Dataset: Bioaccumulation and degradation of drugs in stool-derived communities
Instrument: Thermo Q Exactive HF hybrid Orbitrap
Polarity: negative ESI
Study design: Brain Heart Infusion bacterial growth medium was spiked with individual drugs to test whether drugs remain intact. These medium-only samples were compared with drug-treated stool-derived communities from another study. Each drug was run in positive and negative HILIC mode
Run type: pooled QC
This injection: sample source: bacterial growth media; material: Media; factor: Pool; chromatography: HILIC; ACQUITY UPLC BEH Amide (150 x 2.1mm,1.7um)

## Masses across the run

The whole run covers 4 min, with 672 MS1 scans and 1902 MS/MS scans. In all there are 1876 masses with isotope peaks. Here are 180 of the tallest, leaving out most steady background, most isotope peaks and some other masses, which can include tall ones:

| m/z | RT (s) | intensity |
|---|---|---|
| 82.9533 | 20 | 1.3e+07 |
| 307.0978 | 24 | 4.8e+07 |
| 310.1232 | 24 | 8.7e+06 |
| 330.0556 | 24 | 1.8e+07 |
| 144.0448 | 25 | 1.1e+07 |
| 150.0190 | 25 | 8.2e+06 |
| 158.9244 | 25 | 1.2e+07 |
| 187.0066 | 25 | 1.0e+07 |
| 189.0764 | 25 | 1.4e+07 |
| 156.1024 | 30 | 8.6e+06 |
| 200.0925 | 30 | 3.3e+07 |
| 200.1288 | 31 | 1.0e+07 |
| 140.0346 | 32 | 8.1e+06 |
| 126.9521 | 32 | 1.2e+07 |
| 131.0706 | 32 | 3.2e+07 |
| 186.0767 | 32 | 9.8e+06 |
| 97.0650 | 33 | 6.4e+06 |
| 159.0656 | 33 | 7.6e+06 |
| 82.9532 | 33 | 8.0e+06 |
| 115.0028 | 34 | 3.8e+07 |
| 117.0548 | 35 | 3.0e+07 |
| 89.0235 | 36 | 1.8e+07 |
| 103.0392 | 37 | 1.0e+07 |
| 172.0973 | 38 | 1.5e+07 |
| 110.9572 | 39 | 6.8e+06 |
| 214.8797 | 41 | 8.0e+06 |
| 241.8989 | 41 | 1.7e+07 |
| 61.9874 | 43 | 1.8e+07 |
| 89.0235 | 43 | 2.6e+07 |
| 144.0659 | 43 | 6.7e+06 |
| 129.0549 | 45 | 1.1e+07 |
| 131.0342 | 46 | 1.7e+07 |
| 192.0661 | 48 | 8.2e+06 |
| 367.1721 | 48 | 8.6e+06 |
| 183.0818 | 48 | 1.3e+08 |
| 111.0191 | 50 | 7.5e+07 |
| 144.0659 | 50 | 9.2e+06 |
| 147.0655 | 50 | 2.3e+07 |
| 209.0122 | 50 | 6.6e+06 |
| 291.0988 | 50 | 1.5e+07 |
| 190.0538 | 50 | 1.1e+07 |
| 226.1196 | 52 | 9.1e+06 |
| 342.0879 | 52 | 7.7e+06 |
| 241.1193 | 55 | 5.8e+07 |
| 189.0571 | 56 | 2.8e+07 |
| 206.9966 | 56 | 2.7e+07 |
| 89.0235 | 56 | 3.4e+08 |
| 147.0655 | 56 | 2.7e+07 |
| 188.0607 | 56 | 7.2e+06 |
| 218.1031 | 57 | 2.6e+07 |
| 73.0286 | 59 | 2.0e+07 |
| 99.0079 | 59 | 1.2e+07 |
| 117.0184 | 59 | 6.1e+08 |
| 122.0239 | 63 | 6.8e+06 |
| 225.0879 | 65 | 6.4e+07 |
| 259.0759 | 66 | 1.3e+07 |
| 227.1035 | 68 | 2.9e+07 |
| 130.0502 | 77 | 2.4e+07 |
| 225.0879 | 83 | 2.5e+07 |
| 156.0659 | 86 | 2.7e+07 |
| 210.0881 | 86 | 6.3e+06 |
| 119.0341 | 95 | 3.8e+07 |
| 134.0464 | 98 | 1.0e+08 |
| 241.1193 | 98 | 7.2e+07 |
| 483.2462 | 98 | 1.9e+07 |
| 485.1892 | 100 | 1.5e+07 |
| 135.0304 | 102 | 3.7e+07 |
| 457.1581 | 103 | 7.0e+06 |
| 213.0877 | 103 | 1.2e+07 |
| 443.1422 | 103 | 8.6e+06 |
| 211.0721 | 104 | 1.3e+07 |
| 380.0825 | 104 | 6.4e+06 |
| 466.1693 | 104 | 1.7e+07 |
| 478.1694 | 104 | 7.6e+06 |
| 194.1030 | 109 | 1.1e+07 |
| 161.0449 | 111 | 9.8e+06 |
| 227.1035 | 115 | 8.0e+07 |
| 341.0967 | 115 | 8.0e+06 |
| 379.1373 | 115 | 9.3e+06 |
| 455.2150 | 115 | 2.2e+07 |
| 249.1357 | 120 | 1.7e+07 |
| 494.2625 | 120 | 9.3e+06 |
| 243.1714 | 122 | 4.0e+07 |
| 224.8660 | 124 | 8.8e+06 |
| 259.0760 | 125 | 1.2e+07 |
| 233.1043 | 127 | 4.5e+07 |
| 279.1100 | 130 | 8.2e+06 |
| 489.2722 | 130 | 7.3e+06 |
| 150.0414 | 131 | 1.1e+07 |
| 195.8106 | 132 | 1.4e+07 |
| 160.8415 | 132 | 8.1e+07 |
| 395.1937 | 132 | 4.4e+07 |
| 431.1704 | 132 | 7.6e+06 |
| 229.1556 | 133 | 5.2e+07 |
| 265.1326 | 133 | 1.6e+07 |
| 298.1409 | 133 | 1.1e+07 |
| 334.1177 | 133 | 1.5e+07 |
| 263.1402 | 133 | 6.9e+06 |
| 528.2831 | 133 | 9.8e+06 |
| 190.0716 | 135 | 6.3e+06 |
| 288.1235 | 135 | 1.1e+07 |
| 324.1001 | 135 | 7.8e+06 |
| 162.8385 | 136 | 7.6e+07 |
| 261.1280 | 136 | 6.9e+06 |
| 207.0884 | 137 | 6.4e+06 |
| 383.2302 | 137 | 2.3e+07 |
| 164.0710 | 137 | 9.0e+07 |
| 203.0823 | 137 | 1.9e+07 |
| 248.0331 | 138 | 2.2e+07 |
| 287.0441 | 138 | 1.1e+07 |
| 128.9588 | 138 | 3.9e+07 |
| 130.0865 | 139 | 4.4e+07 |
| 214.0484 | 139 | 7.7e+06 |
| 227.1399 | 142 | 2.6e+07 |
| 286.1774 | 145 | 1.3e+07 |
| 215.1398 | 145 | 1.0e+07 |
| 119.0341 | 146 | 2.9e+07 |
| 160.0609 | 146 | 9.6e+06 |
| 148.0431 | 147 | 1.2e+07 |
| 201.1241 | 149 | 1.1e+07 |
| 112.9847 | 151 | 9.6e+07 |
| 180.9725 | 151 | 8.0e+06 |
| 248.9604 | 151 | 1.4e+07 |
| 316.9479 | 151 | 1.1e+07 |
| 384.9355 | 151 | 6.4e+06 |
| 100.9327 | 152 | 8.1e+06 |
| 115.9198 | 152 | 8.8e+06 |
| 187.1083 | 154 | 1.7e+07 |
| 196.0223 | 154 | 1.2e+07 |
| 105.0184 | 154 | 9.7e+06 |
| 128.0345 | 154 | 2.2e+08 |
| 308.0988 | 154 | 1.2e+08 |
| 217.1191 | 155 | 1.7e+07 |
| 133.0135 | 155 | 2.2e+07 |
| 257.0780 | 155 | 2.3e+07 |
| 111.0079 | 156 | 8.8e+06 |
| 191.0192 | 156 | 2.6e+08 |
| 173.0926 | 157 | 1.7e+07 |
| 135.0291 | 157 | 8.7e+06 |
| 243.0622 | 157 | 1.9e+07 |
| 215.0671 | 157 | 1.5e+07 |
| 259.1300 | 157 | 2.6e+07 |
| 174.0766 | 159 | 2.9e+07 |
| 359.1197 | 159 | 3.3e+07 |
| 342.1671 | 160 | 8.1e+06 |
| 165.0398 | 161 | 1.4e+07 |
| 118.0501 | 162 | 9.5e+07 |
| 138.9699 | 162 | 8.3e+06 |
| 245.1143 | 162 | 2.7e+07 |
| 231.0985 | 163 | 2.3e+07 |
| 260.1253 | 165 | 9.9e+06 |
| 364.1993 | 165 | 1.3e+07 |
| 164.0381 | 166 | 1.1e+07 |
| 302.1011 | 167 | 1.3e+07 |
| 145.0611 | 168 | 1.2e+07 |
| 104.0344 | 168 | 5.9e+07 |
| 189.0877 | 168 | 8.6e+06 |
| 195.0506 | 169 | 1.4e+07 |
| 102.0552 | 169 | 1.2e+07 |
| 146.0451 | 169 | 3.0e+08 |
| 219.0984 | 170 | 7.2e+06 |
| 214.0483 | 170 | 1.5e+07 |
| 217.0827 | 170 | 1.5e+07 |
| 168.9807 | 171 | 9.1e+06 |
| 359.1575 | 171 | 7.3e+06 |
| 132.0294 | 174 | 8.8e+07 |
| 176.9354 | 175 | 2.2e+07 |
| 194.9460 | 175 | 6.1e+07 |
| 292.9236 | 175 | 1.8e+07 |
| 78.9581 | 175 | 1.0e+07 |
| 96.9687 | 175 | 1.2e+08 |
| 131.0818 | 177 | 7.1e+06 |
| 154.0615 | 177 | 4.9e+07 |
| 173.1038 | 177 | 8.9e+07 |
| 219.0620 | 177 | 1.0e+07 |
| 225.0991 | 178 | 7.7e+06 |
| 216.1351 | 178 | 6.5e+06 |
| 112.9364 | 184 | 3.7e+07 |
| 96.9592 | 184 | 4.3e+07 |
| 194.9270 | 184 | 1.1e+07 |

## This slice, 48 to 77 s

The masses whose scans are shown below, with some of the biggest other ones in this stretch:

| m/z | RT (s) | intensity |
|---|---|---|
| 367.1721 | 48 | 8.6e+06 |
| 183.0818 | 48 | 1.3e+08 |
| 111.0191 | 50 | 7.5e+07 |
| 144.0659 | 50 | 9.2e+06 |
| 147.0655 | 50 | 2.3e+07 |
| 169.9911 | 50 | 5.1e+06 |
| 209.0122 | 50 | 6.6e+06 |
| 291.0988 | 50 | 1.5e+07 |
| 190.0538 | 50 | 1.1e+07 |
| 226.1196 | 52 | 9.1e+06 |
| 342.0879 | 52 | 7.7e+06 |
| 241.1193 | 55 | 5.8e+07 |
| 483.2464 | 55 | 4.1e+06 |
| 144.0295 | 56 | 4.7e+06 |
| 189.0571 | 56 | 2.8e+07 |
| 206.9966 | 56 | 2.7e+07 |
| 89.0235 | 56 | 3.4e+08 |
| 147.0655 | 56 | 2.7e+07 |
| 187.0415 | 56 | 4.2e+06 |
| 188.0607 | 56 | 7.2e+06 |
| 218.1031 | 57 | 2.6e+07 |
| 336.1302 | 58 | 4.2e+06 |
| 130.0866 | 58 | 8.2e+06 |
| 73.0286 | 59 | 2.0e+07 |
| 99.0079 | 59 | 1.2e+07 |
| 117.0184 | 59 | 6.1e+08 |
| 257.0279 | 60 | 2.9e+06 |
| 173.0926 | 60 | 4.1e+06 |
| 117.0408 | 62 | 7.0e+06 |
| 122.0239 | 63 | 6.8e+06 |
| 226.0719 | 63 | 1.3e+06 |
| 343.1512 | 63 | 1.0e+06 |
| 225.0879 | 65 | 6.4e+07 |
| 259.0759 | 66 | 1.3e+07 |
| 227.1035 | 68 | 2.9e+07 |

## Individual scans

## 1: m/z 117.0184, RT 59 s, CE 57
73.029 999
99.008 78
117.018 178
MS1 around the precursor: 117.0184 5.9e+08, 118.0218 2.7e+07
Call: Likely Succinic acid, O=C(O)CCC(=O)O (C4H6O4, [M-H]-).
Possible structures for C4H6O4 [M-H]- (probability):
Succinic acid, O=C(O)CCC(=O)O: 72%
not listed: 28%
Peaks:
117.018: precursor
99.008: C4H3O3-
73.029: C3H5O2-

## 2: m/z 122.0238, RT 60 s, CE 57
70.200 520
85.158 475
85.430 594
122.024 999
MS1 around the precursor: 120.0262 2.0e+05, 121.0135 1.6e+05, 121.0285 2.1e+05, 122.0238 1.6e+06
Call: Best ion formula, uncertain: C6H4NO2-. This scan alone may not settle the call. Much of the strong signal is not assigned to this ion.

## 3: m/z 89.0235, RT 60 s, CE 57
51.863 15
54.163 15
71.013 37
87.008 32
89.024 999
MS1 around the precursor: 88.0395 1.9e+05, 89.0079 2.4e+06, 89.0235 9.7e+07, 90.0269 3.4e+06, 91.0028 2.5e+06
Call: Ion formula C3H5O3-; adduct and structure open. This scan alone may not settle the call.

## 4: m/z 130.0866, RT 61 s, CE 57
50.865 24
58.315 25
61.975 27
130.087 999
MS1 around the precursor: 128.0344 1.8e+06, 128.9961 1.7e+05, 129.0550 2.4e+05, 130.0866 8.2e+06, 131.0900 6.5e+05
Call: Best ion formula, uncertain: C6H12NO2-. This scan alone may not settle the call.

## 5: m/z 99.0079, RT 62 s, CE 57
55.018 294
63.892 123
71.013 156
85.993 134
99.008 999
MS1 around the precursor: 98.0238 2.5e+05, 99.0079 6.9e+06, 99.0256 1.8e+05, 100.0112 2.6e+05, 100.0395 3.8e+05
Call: Ion C4H3O3-, likely [M-H]- of C4H4O3; structure open.
Possible structures for C4H4O3 [M-H]- (probability):
Succinic anhydride, O=C1CCC(=O)O1: 15%
not listed: 85%
Peaks:
99.008: precursor
71.013: C3H3O2-
55.018: C3H3O-

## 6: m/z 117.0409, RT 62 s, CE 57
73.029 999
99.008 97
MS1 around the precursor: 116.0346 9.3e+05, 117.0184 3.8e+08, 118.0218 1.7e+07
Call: Best ion formula, uncertain: C2H5N4O2-. This scan alone may not settle the call. The spectrum may be mixed.
Possible structures for C2H6N4O2 [M-H]- (probability):
Biurea, NC(=O)NNC(N)=O: 18%
not listed: 82%

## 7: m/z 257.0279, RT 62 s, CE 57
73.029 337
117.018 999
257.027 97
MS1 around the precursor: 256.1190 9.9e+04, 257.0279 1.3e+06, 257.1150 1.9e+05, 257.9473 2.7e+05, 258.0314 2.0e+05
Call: Best ion formula, uncertain: C10H9O8-.
Peaks:
257.027: precursor
117.018: C4H5O4-
73.029: C3H5O2-

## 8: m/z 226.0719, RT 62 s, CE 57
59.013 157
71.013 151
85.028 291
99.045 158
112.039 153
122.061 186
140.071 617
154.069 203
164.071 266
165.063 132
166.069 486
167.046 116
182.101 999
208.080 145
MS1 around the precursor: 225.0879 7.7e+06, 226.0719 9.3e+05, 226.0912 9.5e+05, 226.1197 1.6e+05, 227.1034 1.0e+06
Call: Best ion formula, uncertain: C10H12NO5-. This ion alone may not settle the call. The spectrum may be mixed.

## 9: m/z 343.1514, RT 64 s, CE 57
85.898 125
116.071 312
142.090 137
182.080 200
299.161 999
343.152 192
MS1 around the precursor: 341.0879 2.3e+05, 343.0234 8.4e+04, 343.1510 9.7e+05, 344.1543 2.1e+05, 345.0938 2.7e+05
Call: Best ion formula, uncertain: C15H23N2O7-.
Peaks:
343.152: precursor
299.161: C14H23N2O5-
182.080: C9H12NO3-
116.071: C5H10NO2-

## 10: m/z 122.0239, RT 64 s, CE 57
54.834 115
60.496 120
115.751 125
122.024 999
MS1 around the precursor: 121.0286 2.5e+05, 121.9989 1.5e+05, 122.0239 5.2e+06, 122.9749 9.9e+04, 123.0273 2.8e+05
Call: Best ion formula, uncertain: C6H4NO2-. This scan alone may not settle the call.

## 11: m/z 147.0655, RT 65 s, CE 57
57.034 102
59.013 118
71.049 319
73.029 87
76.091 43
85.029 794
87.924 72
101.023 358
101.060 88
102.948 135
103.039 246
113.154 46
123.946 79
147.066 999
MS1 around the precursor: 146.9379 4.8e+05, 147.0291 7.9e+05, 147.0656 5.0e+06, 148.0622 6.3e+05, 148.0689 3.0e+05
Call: Best ion formula, uncertain: C6H11O4-.
Peaks:
147.066: precursor
103.039: C4H7O3-
101.060: C5H9O2-
101.023: C4H5O3-
85.029: C4H5O2-
73.029: C3H5O2-
71.049: C4H7O-
59.013: C2H3O2-
57.034: C3H5O-

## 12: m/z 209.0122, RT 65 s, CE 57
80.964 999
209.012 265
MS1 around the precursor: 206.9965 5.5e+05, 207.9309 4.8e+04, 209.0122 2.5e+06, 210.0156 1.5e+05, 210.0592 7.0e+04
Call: Ion C6H9O6S-, likely [M-H]- of C6H10O6S; structure open.
Peaks:
209.012: precursor
80.964: HO3S-

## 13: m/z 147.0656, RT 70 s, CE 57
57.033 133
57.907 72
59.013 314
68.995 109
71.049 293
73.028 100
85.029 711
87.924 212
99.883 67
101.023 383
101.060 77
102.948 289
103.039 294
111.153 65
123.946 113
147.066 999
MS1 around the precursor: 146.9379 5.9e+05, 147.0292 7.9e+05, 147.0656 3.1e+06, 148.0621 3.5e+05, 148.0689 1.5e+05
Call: Best ion formula, uncertain: C6H11O4-.
Peaks:
147.066: precursor
103.039: C4H7O3-
101.060: C5H9O2-
101.023: C4H5O3-
85.029: C4H5O2-
73.028: C3H5O2-
71.049: C4H7O-
59.013: C2H3O2-
57.033: C3H5O-

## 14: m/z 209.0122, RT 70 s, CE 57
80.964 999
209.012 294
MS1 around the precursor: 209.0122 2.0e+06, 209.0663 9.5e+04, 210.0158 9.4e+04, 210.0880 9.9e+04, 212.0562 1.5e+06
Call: Ion C6H9O6S-, likely [M-H]- of C6H10O6S; structure open.
Peaks:
209.012: precursor
80.964: HO3S-

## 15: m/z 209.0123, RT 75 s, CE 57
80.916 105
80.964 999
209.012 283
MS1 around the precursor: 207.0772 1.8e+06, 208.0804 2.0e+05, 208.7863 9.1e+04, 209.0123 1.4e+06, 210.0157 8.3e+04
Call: Ion C6H9O6S-, likely [M-H]- of C6H10O6S; structure open.
Possible structures for C6H10O6S [M-H]- (probability):
CCOC(=O)C(=O)CCS(=O)(=O)O (in silico): 8%
1-methoxy-1,4-dioxopentane-3-sulfonic acid, COC(=O)CC(C(C)=O)S(=O)(=O)O: 3%
not listed: 89%
Peaks:
209.012: precursor
80.964: HO3S-

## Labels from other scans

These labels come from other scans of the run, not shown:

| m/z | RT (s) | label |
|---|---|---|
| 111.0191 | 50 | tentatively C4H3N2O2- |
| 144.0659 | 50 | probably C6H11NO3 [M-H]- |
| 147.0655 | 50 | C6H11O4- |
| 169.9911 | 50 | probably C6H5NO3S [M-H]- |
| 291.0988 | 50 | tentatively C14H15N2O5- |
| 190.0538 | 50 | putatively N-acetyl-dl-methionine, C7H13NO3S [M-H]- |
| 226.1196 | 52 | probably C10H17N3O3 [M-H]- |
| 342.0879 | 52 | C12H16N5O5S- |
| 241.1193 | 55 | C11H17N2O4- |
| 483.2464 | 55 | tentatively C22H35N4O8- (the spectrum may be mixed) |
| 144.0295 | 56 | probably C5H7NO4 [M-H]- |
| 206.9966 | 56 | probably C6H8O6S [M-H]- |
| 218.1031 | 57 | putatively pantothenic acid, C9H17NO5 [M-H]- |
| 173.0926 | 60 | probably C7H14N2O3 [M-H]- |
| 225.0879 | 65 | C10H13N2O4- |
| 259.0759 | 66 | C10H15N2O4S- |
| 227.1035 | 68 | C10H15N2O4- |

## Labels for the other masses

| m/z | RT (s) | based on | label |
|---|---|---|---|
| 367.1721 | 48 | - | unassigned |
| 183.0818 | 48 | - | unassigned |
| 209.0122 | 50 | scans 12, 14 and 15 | probably C6H10O6S [M-H]- |
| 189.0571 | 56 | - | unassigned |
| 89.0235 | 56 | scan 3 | probably C3H5O3- |
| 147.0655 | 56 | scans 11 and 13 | tentatively C6H11O4- |
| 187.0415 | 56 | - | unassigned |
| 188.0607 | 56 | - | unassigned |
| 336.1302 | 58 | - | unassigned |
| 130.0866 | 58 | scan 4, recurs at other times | tentatively C6H12NO2- (perhaps background, or a peak's tail) |
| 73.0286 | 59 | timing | probably an in-source fragment of the molecule that gives 117.0184 (likely Succinic acid) |
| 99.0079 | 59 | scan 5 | probably C4H4O3 [M-H]- |
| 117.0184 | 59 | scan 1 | likely Succinic acid, C4H6O4 [M-H]- |
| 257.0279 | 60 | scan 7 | tentatively C10H9O8- |
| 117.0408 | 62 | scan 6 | tentatively C2H5N4O2- (the spectrum may be mixed) |
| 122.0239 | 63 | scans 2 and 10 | tentatively C6H4NO2- (the spectrum may be mixed) |
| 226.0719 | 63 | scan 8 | tentatively C10H12NO5- (the spectrum may be mixed) |
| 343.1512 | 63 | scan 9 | tentatively C15H23N2O7- |

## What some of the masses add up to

- At 59 s, 2 masses probably come from one molecule, likely Succinic acid (C4H6O4): 117.0184 [M-H]- and 73.0286 fragment.